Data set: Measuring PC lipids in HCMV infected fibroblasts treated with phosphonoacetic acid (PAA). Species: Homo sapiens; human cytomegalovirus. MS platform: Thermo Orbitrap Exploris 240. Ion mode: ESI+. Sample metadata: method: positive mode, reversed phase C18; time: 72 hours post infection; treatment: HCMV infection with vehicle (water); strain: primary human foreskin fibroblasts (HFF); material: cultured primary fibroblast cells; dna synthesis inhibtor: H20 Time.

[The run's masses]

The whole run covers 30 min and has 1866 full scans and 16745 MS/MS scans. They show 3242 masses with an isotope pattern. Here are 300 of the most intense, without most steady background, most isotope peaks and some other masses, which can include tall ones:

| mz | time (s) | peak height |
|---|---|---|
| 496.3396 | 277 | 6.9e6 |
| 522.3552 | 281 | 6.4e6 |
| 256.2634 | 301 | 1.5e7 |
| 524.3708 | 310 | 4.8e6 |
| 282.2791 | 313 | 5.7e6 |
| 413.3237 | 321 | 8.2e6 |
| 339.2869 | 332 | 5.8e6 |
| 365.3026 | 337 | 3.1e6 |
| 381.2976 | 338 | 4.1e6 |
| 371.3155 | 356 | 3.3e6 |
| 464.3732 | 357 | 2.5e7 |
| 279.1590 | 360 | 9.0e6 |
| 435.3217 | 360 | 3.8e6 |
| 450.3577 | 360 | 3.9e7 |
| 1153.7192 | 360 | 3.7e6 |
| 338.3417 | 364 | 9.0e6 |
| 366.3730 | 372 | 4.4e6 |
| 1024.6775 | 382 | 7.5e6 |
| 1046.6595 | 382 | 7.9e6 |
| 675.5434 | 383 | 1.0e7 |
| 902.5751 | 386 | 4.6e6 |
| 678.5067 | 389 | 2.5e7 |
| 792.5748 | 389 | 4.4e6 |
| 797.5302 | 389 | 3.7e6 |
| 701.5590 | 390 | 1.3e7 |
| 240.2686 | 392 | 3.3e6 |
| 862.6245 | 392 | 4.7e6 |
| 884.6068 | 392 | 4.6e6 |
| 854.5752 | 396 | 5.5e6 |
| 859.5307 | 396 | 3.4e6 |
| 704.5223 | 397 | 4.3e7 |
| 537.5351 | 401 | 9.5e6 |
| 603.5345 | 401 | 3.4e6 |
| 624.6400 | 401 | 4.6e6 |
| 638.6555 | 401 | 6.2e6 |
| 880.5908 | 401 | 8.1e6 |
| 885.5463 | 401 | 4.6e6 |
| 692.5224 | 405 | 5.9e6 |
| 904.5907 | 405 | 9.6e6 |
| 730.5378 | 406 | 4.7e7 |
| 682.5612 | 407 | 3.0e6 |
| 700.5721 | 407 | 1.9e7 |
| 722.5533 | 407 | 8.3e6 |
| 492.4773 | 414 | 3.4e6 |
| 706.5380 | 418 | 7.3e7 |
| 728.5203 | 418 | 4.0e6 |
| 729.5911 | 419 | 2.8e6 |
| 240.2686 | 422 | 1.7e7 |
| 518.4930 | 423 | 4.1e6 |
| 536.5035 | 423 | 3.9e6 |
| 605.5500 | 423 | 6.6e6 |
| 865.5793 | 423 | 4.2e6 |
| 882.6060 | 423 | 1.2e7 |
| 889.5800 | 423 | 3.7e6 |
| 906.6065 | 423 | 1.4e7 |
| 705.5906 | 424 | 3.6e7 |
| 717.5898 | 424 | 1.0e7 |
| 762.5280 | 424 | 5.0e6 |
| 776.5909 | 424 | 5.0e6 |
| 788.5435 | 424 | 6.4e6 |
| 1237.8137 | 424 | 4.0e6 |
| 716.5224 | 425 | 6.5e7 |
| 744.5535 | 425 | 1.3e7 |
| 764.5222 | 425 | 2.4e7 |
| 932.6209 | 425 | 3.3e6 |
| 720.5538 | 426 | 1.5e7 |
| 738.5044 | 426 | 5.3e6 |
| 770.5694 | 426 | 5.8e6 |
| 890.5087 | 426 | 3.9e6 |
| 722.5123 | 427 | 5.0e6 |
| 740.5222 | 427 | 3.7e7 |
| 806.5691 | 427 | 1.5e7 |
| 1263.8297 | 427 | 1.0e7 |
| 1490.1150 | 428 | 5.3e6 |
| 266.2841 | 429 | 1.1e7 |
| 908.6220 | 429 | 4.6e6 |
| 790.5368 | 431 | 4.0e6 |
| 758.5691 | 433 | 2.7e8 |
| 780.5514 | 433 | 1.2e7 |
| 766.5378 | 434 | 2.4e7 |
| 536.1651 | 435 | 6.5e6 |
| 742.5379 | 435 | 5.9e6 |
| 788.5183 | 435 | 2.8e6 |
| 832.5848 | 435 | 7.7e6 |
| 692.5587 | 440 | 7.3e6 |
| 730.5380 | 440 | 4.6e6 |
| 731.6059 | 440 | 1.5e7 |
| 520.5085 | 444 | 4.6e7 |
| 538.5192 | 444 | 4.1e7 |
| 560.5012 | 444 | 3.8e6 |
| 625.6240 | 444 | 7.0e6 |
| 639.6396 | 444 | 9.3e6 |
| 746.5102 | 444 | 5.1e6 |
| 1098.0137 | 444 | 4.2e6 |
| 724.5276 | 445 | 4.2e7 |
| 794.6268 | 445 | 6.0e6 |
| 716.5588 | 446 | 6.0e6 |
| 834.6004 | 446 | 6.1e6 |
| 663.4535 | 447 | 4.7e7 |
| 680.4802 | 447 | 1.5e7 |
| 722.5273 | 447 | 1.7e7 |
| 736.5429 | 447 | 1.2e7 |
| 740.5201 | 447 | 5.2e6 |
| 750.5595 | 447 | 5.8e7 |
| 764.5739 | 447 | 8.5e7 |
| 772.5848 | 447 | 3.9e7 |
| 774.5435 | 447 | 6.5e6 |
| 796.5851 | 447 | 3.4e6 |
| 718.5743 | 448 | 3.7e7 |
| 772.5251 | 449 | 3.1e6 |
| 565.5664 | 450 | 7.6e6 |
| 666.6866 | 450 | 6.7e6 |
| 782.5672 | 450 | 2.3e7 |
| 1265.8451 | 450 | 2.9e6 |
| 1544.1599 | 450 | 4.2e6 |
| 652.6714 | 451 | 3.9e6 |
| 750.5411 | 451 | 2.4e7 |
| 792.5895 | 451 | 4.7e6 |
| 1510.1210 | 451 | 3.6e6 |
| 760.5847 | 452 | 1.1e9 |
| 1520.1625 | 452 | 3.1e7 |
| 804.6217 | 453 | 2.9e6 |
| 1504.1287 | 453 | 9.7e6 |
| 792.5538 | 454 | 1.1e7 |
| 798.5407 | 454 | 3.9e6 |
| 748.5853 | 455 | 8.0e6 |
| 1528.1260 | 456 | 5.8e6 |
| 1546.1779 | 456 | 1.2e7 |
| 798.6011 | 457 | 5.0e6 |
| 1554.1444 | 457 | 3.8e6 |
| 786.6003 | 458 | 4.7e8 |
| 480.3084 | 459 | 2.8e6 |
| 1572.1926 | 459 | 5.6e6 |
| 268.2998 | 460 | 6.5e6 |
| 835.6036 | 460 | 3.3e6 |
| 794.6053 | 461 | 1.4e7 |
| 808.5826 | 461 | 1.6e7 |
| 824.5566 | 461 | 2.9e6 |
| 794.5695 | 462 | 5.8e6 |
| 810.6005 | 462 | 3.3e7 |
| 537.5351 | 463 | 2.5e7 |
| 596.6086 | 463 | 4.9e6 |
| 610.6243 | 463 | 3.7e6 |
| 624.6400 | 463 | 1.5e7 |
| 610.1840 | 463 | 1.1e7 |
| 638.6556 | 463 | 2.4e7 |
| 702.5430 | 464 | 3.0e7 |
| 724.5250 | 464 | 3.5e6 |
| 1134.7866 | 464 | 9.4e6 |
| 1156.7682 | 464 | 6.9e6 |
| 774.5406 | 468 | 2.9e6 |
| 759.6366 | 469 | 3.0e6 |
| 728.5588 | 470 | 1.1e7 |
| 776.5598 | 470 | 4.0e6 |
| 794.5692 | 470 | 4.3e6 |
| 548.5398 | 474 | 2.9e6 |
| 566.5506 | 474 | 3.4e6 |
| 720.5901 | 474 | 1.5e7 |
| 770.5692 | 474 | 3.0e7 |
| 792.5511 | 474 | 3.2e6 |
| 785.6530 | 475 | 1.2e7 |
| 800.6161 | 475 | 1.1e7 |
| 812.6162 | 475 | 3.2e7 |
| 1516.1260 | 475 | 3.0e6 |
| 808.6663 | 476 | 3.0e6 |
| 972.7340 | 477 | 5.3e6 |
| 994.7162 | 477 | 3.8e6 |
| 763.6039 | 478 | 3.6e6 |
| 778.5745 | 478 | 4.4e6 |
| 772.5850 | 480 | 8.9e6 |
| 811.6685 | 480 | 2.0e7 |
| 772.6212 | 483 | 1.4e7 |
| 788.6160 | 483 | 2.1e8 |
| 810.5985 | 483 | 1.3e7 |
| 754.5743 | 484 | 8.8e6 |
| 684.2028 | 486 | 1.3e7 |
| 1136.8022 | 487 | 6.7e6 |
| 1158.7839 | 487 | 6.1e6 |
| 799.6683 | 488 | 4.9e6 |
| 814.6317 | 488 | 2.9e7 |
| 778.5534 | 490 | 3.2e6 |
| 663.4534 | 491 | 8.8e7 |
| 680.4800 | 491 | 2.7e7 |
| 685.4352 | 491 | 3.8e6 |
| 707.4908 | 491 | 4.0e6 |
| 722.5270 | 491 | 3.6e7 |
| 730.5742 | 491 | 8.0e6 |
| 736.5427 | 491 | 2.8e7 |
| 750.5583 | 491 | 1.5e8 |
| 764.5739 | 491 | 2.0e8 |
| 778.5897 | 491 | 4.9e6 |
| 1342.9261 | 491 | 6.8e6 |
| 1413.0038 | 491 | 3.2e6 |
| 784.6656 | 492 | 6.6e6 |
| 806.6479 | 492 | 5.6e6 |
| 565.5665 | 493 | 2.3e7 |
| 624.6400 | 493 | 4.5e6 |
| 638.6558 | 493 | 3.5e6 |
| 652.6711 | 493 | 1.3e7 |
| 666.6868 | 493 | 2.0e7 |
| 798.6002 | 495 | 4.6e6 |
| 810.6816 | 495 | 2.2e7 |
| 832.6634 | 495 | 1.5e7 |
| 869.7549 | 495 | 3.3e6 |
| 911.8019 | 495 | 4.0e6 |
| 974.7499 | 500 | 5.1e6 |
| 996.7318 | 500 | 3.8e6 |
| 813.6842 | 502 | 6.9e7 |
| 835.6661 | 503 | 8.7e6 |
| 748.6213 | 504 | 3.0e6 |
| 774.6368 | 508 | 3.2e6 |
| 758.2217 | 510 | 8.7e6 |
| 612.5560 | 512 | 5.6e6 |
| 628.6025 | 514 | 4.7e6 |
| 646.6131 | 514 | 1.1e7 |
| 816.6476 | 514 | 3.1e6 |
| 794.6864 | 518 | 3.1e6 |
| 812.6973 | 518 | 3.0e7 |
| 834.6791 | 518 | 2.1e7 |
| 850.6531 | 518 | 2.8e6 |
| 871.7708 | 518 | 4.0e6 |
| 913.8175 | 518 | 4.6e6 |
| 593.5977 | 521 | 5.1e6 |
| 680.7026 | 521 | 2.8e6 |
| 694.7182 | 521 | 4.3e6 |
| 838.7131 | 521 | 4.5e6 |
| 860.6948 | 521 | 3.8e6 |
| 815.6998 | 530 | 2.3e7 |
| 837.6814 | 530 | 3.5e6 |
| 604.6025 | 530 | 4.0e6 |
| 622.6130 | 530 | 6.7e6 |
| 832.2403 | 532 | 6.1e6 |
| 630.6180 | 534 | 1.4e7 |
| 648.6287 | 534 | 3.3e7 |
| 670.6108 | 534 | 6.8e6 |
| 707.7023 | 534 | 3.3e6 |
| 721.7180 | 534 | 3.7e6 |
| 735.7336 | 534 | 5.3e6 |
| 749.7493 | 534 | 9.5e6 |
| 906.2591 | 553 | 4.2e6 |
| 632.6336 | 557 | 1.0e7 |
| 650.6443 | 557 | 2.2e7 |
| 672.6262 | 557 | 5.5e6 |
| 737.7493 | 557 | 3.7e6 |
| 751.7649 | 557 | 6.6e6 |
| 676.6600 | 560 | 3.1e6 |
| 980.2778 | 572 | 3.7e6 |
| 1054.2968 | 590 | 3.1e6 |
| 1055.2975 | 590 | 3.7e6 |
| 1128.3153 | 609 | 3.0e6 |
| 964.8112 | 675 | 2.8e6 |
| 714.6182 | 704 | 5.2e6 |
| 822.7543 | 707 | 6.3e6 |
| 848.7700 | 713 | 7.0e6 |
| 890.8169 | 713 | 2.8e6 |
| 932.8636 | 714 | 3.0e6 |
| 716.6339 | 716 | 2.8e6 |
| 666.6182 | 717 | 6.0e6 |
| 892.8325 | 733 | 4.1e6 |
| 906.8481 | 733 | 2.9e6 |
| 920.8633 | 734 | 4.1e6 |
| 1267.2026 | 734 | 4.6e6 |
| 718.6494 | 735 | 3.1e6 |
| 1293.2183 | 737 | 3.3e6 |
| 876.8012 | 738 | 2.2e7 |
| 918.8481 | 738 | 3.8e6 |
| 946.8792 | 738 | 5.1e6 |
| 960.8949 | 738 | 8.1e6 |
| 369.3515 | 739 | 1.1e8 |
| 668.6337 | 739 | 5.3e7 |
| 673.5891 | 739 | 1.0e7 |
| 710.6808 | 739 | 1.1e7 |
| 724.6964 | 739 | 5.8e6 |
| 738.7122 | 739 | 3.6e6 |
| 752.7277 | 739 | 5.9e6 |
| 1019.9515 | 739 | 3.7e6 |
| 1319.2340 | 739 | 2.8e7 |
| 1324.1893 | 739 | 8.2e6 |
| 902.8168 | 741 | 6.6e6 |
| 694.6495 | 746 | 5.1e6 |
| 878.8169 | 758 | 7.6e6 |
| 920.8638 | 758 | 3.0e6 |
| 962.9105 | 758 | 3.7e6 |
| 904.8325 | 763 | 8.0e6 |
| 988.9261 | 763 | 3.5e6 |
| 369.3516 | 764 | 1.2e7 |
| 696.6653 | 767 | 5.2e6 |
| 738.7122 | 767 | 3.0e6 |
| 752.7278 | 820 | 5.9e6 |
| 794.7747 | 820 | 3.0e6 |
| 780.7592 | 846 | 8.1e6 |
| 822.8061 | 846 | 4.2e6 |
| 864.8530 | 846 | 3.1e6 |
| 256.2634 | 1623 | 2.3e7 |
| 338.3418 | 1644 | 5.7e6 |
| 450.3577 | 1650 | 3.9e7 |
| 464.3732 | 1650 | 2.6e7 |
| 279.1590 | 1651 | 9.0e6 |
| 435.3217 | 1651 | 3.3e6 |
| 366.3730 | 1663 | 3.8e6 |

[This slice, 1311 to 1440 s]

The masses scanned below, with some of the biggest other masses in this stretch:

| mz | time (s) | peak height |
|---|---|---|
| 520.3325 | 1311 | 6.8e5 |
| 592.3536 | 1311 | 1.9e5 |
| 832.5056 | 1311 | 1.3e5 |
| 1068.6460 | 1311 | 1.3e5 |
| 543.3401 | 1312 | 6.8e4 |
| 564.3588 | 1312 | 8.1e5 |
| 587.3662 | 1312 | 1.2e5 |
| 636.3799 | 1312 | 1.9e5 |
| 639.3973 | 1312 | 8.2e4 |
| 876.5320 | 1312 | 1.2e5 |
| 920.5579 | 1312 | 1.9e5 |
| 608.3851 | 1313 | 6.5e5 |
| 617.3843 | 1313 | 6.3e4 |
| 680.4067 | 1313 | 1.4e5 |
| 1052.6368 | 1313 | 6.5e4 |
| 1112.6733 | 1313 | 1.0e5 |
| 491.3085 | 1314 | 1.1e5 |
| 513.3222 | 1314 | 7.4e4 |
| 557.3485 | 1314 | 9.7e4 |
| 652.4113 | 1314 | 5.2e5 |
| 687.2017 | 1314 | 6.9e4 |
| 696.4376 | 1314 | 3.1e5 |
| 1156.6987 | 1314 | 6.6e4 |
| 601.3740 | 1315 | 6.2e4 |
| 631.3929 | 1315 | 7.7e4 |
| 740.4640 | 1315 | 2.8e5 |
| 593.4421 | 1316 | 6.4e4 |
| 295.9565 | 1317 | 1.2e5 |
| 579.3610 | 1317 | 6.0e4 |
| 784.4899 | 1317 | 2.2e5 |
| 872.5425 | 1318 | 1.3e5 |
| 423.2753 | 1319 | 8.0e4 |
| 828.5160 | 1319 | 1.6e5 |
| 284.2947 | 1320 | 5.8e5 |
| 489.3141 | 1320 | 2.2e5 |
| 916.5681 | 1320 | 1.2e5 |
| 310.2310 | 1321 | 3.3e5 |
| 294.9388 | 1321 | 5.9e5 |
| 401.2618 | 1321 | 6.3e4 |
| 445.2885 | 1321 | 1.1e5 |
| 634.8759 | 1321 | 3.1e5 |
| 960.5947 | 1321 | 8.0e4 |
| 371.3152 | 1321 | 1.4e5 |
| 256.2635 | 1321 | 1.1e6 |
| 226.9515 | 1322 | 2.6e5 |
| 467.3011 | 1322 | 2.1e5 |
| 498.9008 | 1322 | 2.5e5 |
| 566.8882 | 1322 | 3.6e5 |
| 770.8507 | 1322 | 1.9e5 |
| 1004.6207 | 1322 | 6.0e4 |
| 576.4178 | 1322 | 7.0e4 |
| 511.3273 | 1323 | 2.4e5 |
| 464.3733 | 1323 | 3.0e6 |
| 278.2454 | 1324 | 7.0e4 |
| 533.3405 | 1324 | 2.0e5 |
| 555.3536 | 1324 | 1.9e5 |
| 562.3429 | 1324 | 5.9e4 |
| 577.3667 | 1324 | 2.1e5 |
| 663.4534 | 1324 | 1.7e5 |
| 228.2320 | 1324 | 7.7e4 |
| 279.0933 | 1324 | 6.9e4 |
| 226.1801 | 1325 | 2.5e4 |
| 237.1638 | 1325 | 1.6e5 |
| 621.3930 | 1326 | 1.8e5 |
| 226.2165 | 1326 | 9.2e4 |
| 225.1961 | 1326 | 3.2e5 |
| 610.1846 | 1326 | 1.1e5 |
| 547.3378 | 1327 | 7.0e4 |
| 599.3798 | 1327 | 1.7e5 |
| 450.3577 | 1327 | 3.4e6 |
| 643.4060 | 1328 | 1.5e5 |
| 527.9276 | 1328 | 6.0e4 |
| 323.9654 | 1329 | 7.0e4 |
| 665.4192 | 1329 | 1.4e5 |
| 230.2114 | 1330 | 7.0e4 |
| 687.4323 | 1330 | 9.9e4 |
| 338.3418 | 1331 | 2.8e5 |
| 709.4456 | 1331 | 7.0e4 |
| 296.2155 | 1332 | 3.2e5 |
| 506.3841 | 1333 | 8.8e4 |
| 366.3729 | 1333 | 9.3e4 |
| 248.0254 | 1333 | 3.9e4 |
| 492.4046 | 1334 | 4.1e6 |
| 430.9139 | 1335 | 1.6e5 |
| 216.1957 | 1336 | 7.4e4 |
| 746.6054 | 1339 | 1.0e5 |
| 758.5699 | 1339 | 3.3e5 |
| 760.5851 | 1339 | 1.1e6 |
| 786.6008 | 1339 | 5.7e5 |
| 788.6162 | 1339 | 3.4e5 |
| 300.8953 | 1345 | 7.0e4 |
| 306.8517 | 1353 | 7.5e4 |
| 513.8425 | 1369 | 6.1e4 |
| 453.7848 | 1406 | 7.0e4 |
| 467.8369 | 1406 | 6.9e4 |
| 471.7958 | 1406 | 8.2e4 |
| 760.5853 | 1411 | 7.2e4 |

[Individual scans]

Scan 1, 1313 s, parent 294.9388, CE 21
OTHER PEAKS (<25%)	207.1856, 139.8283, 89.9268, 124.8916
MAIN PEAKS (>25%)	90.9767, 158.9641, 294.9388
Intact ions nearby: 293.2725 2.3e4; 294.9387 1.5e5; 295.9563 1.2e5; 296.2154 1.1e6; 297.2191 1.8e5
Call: Likely salt cluster ion. Estimated probability 0.95.

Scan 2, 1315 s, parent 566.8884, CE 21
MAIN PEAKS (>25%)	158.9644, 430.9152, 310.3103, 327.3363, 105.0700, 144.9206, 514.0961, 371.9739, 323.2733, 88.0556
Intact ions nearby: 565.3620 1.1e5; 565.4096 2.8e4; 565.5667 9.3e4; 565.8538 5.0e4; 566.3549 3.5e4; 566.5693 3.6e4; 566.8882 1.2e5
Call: Likely salt cluster ion. A better scan would help confirm this. Estimated probability 0.78.

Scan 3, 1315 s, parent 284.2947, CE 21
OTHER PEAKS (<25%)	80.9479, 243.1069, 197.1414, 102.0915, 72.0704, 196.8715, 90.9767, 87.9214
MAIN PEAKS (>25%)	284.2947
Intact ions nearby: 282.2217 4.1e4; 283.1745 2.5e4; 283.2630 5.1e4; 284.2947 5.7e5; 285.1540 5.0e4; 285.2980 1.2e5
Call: Best ion formula, uncertain: C18H38NO+.

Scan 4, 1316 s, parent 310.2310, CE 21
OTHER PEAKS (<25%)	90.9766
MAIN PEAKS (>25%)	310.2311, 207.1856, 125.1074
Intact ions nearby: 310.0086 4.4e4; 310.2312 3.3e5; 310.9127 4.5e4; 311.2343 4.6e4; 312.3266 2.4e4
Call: Best ion formula, uncertain: C17H32N3S+. Estimated probability 0.56.
Possible structures for C17H31N3S [M+H]+ (probability): N,N'-dicyclohexylthiomorpholine-4-carboximidamide, C1CCC(N=C(NC2CCCCC2)N2CCSCC2)CC1: 0.46 | something else: 0.54
Fragment ions: 310.2311 C17H32N3S+ (precursor) | 207.1856 C13H23N2+ | 125.1074 C7H13N2+

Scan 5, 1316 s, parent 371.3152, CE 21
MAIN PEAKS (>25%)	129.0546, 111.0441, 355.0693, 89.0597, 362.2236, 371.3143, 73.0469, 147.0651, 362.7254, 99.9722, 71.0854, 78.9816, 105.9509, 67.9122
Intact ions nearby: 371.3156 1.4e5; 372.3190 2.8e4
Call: Ion formula C22H43O4+; adduct and structure open. A better scan would help confirm this.

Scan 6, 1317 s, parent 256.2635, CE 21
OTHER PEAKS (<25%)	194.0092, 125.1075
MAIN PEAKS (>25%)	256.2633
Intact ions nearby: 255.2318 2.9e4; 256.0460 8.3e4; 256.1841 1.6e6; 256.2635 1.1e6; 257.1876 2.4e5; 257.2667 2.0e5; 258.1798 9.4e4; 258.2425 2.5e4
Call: Best ion formula, uncertain: C16H34NO+. Possibly formed in the source. The spectrum may be mixed.

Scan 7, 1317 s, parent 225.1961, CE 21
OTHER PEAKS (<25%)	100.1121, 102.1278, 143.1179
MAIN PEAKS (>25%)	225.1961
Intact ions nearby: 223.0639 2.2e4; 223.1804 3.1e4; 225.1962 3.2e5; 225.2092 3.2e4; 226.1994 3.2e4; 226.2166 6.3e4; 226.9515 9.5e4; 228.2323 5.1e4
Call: [M+H]+ of C13H24N2O: Dicyclohexylurea, O=C(NC1CCCCC1)NC1CCCCC1. Estimated probability 0.92. Class: Organic carbonic acids and derivatives.
Possible structures for C13H24N2O [M+H]+ (probability): Dicyclohexylurea, O=C(NC1CCCCC1)NC1CCCCC1: 0.92 | something else: 0.08
Fragment ions: 225.1961 C13H25N2O+ (precursor) | 143.1179 C7H15N2O+ (*NC(=O)NC1CCCCC1) | 102.1278 C6H16N+ | 100.1121 C6H14N+ (*NC1CCCCC1)

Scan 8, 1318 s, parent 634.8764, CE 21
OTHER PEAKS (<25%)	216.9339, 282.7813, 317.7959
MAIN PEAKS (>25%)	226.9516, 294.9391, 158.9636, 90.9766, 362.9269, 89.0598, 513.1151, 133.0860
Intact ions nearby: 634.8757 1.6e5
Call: Likely salt cluster ion. Estimated probability 0.80.

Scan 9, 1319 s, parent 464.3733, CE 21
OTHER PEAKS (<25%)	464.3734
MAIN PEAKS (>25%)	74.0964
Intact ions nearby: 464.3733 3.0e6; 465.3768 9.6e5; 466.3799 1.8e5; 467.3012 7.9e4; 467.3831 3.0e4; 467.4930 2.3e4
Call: Best ion formula, uncertain: C28H50NO4+. Estimated probability 0.71.
Fragment ions: 464.3734 C28H50NO4+ (precursor) | 74.0964 C4H12N+

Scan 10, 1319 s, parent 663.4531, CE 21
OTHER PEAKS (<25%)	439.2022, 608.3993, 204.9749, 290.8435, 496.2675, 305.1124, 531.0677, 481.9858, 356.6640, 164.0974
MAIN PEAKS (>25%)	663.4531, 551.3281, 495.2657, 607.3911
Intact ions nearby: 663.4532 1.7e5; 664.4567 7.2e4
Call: Likely Tris(2,4-di-tert-butylphenyl)phosphate, CC(C)(C)c1ccc(OP(=O)(Oc2ccc(C(C)(C)C)cc2C(C)(C)C)Oc2ccc(C(C)(C)C)cc2C(C)(C)C)c(C(C)(C)C)c1 or a close isomer (C42H63O4P, [M+H]+). Estimated probability 0.74. Class: Organic phosphoric acids and derivatives.
Possible structures for C42H63O4P [M+H]+ (probability): Tris(2,4-di-tert-butylphenyl)phosphate, CC(C)(C)c1ccc(OP(=O)(Oc2ccc(C(C)(C)C)cc2C(C)(C)C)Oc2ccc(C(C)(C)C)cc2C(C)(C)C)c(C(C)(C)C)c1: 0.39 | tris(3,5-ditert-butylphenyl) phosphate, CC(C)(C)c1cc(OP(=O)(Oc2cc(C(C)(C)C)cc(C(C)(C)C)c2)Oc2cc(C(C)(C)C)cc(C(C)(C)C)c2)cc(C(C)(C)C)c1: 0.04 | something else: 0.57
Fragment ions: 663.4531 C42H64O4P+ (precursor) | 607.3911 C38H56O4P+ (loss of C4H8) | 551.3281 C34H48O4P+ | 495.2657 C30H40O4P+ | 439.2022 C26H32O4P+

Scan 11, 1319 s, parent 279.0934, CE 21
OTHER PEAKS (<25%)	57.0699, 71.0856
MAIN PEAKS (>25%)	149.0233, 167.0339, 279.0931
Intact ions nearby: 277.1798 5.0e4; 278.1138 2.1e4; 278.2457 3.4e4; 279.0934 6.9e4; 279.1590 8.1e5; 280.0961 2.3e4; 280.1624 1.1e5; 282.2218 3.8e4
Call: Formula: undetermined. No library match. The spectrum may be mixed.

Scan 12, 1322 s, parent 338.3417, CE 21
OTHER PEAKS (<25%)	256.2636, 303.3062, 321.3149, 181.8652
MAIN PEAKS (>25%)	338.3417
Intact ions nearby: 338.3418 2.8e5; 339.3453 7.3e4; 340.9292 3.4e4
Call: Ion formula C22H44NO+; adduct and structure open. Estimated probability 0.96.
Possible structures for C22H43NO [M+H]+ (probability): N-cyclohexylhexadecanamide, CCCCCCCCCCCCCCCC(=O)NC1CCCCC1: 0.14 | something else: 0.86
Fragment ions: 338.3417 C22H44NO+ (precursor) | 321.3149 C22H41O+ (loss of NH3) | 256.2636 C16H34NO+ (loss of C6H10)

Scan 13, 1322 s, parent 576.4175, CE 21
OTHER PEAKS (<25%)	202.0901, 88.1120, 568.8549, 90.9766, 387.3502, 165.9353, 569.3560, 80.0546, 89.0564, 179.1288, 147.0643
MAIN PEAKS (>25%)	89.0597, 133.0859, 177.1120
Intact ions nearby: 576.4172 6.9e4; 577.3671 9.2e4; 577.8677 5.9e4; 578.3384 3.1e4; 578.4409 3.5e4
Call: Formula: undetermined. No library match.

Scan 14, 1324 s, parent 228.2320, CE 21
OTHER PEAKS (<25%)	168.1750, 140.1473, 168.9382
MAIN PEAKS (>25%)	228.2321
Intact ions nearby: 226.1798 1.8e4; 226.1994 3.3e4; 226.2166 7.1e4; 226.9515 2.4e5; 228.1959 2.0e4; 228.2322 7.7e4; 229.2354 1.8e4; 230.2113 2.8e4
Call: Ion formula C14H30NO+; adduct and structure open. Estimated probability 0.94.
Fragment ions: 228.2321 C14H30NO+ (precursor) | 168.1750 C11H22N+ (loss of C3H8O)

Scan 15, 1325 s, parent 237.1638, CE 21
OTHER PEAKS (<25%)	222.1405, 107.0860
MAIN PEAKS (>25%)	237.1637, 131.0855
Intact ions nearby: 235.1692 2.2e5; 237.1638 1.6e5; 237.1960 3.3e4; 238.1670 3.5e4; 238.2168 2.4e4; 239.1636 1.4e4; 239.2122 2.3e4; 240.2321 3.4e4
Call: Ion formula C18H21+; adduct and structure open. Estimated probability 0.99.
Fragment ions: 237.1637 C18H21+ (precursor) | 222.1405 C17H18+• | 131.0855 C10H11+ | 107.0860 C8H11+

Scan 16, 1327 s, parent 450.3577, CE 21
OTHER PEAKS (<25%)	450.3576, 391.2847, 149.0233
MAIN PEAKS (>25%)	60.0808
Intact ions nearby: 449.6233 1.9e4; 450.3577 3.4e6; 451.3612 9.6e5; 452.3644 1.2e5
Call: Ion formula C27H48NO4+; adduct and structure open. Estimated probability 0.97.
Fragment ions: 450.3576 C27H48NO4+ (precursor) | 391.2847 C24H39O4+ (loss of C3H9N) | 149.0233 C8H5O3+ | 60.0808 C3H10N+

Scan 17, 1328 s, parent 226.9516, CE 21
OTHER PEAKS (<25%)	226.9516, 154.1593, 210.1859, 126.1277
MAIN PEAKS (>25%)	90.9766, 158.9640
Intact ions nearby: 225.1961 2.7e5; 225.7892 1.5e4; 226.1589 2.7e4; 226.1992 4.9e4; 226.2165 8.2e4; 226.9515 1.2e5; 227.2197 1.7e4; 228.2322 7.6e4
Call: Likely salt cluster ion. Estimated probability 0.80.

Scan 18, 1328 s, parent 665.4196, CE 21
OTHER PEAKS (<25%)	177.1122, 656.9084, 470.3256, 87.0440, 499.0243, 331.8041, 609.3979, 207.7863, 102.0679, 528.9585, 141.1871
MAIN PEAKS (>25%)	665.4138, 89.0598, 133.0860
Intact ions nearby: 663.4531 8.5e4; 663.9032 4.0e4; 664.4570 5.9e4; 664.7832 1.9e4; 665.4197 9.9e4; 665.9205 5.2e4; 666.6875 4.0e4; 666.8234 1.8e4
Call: Formula: undetermined. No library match.

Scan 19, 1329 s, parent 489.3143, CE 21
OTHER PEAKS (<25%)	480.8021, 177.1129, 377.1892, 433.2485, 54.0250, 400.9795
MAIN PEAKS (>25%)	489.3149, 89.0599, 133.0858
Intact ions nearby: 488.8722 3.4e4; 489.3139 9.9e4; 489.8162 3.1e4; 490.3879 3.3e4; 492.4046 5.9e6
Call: Formula: undetermined. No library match.

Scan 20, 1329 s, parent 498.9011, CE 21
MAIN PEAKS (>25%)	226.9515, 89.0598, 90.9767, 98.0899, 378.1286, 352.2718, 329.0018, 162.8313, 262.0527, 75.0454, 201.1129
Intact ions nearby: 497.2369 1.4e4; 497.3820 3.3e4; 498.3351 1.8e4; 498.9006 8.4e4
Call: Likely salt cluster ion. A better scan would help confirm this. Estimated probability 0.78.

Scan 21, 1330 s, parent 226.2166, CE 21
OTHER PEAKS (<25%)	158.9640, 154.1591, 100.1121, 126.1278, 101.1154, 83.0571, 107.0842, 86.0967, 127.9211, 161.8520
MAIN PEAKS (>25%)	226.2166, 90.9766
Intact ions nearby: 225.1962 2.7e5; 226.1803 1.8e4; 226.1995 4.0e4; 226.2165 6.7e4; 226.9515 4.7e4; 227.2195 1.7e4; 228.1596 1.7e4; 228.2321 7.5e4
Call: Ion formula C14H28NO+; adduct and structure open. A better scan would help confirm this.

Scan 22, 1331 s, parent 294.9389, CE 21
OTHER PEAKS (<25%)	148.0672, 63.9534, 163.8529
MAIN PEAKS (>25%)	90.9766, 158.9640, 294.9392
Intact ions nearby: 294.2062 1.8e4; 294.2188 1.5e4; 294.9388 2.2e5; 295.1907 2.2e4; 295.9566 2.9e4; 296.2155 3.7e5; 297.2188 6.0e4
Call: Likely salt cluster ion. Estimated probability 0.80.

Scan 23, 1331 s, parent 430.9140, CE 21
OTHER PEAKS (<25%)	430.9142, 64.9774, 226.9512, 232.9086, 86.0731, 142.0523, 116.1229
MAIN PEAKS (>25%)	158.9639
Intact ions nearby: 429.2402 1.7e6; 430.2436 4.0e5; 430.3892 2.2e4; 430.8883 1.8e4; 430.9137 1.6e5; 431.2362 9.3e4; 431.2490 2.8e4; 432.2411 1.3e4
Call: Likely salt cluster ion. Estimated probability 0.65. The spectrum may be mixed.

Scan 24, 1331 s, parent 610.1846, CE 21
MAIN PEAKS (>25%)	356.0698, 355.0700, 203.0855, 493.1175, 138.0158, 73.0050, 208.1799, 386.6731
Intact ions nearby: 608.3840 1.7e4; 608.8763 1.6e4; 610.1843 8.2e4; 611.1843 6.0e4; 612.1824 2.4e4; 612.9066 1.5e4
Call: Likely siloxane background ion. A better scan would help confirm this. Estimated probability 0.93.

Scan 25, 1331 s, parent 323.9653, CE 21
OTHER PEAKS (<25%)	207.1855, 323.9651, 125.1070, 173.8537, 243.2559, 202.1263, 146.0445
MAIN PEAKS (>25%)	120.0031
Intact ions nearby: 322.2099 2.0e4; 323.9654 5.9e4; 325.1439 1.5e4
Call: Formula: undetermined. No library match.

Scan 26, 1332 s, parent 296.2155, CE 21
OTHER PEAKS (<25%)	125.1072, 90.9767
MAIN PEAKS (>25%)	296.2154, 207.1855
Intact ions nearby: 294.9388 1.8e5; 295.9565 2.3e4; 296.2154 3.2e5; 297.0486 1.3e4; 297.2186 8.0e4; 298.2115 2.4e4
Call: Ranked ion formulas (unconfirmed): C16H30N3S+, score 0.81. Assuming C16H30N3S+: assigned ions: 207.1855 C13H23N2+, 125.1072 C7H13N2+. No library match.

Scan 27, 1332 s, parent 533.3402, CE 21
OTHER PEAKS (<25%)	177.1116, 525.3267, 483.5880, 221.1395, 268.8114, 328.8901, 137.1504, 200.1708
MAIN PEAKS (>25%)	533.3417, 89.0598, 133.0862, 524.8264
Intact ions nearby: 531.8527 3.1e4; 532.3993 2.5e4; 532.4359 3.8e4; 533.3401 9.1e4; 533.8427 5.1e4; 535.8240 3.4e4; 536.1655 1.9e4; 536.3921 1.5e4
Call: Formula: undetermined. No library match.

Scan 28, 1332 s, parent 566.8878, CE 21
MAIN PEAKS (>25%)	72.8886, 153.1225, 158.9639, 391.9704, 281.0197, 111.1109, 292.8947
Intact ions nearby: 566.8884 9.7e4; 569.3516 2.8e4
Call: Likely salt cluster ion. A better scan would help confirm this. Estimated probability 0.78.

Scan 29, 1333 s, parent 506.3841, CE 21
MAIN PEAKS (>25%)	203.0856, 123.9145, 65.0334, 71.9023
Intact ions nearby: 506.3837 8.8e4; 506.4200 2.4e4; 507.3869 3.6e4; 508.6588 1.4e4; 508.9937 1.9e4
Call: Best ion formula, uncertain: C30H52NO5+. Some main peaks are unassigned, so the spectrum may be mixed.

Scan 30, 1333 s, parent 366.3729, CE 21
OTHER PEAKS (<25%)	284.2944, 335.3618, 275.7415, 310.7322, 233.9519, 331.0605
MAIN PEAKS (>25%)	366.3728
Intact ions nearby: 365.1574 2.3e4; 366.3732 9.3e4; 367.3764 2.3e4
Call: Best ion formula, uncertain: C24H48NO+.

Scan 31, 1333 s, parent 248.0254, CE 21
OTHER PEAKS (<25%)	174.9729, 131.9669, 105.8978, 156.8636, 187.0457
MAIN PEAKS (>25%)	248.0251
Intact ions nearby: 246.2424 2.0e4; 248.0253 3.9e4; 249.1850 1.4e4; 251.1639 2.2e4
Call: Tentatively Thiamethoxam urea, CN1COCN(Cc2cnc(Cl)s2)C1=O (C8H10ClN3O2S, [M+H]+). Estimated probability 0.68. Class: Azoles.
Possible structures for C8H10ClN3O2S [M+H]+ (probability): Thiamethoxam urea, CN1COCN(Cc2cnc(Cl)s2)C1=O: 0.68 | something else: 0.32
Fragment ions: 248.0251 C8H11ClN3O2S+ (precursor) | 174.9729 C5H4ClN2OS+ (loss of C3H7NO) | 131.9669 C4H3ClNS+

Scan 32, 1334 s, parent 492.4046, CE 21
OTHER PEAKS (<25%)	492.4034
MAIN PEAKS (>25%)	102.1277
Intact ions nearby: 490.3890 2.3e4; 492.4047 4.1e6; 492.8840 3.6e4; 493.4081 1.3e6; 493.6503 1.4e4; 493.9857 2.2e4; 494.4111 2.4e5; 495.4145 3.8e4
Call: Best ion formula, uncertain: C30H54NO4+. Estimated probability 0.68.
Fragment ions: 492.4034 C30H54NO4+ (precursor) | 102.1277 C6H16N+

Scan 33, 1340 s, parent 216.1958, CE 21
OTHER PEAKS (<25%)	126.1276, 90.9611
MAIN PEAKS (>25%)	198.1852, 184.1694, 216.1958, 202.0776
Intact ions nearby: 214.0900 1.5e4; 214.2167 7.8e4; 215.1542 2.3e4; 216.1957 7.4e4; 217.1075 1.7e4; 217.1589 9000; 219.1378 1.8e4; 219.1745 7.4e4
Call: C12H26NO2+; most likely C12H25NO2 as [M+H]+. No structure assigned. Estimated probability 0.83.
Fragment ions: 216.1958 C12H26NO2+ (precursor) | 198.1852 C12H24NO+ (loss of H2O) | 184.1694 C11H22NO+ (loss of CH4O) | 126.1276 C8H16N+ (loss of C4H10O2)

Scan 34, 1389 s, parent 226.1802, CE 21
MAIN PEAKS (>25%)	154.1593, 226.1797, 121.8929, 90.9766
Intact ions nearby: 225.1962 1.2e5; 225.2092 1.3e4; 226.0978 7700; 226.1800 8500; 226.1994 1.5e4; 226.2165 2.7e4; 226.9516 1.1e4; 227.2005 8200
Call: C13H24NO2+; most likely C13H23NO2 as [M+H]+. No structure assigned. Estimated probability 0.74. The spectrum may be mixed.
Fragment ions: 226.1797 C13H24NO2+ (precursor) | 154.1593 C10H20N+ (loss of C3H4O2)

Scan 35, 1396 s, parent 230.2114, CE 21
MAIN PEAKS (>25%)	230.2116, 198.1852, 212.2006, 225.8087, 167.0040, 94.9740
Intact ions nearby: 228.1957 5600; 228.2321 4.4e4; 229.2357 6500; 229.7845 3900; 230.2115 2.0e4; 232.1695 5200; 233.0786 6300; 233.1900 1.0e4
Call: Ion formula C13H28NO2+; adduct and structure open. Estimated probability 0.95.
Fragment ions: 230.2116 C13H28NO2+ (precursor) | 212.2006 C13H26NO+ (loss of H2O) | 198.1852 C12H24NO+ (loss of CH4O)

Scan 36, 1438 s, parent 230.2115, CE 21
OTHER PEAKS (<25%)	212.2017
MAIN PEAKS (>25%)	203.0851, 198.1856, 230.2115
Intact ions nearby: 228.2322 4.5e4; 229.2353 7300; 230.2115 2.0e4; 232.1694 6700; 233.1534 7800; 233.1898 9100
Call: Best ion formula, uncertain: C13H28NO2+.

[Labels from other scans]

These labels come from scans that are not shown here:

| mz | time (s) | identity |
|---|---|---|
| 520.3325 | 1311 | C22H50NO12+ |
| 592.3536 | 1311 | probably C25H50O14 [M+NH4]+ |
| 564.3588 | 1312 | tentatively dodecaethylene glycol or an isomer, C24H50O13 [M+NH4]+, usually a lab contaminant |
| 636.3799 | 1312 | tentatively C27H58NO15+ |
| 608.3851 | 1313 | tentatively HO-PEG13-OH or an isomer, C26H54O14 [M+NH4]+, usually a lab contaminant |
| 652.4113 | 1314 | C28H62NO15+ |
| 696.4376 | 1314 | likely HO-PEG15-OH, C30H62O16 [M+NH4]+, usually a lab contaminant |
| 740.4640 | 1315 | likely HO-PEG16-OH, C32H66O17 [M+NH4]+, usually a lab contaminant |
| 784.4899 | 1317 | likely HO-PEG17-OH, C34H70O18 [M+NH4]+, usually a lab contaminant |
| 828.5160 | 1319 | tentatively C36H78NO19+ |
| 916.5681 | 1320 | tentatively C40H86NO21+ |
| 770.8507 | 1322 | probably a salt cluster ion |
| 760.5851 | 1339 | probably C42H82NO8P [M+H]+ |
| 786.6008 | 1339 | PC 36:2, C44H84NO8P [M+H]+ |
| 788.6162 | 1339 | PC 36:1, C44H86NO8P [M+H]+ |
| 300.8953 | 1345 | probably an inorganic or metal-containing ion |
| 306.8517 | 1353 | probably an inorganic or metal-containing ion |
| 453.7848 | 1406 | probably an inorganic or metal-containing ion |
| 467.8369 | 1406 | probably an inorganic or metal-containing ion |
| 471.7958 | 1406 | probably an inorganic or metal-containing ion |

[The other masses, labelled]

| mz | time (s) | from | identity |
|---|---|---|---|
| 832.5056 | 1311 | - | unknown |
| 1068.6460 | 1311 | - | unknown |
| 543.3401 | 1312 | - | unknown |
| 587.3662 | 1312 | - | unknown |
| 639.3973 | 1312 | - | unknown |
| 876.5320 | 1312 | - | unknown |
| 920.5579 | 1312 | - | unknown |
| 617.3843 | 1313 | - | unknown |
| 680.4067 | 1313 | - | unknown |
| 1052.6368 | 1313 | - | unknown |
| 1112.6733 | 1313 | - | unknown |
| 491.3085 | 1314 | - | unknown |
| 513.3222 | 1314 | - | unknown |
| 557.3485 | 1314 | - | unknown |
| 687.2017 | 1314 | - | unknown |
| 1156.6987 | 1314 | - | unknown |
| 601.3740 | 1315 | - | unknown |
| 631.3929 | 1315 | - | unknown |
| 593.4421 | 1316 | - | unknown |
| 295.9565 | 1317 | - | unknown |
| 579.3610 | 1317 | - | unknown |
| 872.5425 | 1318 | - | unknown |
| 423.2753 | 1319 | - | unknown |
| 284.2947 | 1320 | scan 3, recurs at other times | tentatively C18H38NO+ (perhaps background, or a peak's tail) |
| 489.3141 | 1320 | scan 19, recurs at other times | unknown (perhaps background, or a peak's tail) |
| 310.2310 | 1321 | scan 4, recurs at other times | tentatively C17H32N3S+ (perhaps background, or a peak's tail) |
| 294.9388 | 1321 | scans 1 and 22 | probably a salt cluster ion |
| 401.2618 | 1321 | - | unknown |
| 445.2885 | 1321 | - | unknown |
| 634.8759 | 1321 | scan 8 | probably a salt cluster ion |
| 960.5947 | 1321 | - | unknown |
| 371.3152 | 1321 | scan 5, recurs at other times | probably C22H43O4+ (perhaps background, or a peak's tail) |
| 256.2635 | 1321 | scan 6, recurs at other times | tentatively C16H34NO+ (the spectrum may be mixed) (perhaps background, or a peak's tail) |
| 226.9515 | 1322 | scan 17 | probably a salt cluster ion |
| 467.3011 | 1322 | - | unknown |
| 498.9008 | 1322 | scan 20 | probably a salt cluster ion |
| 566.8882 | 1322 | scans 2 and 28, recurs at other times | probably a salt cluster ion (perhaps background, or a peak's tail) |
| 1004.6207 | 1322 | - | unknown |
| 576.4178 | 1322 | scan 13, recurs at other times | unknown (perhaps background, or a peak's tail) |
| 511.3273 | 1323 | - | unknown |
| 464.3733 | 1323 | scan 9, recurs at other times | tentatively C28H50NO4+ (perhaps background, or a peak's tail) |
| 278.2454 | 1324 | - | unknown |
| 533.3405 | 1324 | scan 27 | unknown |
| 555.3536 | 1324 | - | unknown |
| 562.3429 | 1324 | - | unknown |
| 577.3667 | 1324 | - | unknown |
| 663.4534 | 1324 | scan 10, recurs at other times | likely Tris(2,4-di-tert-butylphenyl)phosphate or an isomer, C42H63O4P [M+H]+, usually a lab contaminant (perhaps background, or a peak's tail) |
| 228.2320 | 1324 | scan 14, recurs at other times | C14H30NO+ (perhaps background, or a peak's tail) |
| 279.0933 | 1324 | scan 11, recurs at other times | unknown (perhaps background, or a peak's tail) |
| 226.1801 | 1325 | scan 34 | probably C13H23NO2 [M+H]+ (the spectrum may be mixed) |
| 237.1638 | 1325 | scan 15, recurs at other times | C18H21+ (perhaps background, or a peak's tail) |
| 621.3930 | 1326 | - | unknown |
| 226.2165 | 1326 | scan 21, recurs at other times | probably C14H28NO+ (perhaps background, or a peak's tail) |
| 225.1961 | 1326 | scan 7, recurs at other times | Dicyclohexylurea, C13H24N2O [M+H]+, usually a lab contaminant (perhaps background, or a peak's tail) |
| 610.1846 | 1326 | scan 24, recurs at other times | probably a siloxane background ion (perhaps background, or a peak's tail) |
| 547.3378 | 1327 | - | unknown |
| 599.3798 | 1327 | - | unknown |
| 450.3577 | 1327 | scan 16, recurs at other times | C27H48NO4+ (perhaps background, or a peak's tail) |
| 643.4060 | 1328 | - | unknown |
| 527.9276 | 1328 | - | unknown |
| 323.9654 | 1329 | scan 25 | unknown |
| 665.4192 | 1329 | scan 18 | unknown |
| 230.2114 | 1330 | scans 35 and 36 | C13H28NO2+ |
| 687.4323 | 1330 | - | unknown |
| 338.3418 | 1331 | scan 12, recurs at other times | C22H44NO+ (perhaps background, or a peak's tail) |
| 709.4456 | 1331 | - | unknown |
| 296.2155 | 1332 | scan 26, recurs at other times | unknown (perhaps background, or a peak's tail) |
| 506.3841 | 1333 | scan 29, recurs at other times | tentatively C30H52NO5+ (the spectrum may be mixed) (perhaps background, or a peak's tail) |
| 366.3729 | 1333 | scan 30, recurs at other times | tentatively C24H48NO+ (perhaps background, or a peak's tail) |
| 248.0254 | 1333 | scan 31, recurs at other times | tentatively Thiamethoxam urea, C8H10ClN3O2S [M+H]+ (perhaps background, or a peak's tail) |
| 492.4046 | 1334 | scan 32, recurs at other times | tentatively C30H54NO4+ (perhaps background, or a peak's tail) |
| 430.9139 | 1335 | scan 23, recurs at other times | probably a salt cluster ion (perhaps background, or a peak's tail) |
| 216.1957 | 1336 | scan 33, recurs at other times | probably C12H25NO2 [M+H]+ (perhaps background, or a peak's tail) |
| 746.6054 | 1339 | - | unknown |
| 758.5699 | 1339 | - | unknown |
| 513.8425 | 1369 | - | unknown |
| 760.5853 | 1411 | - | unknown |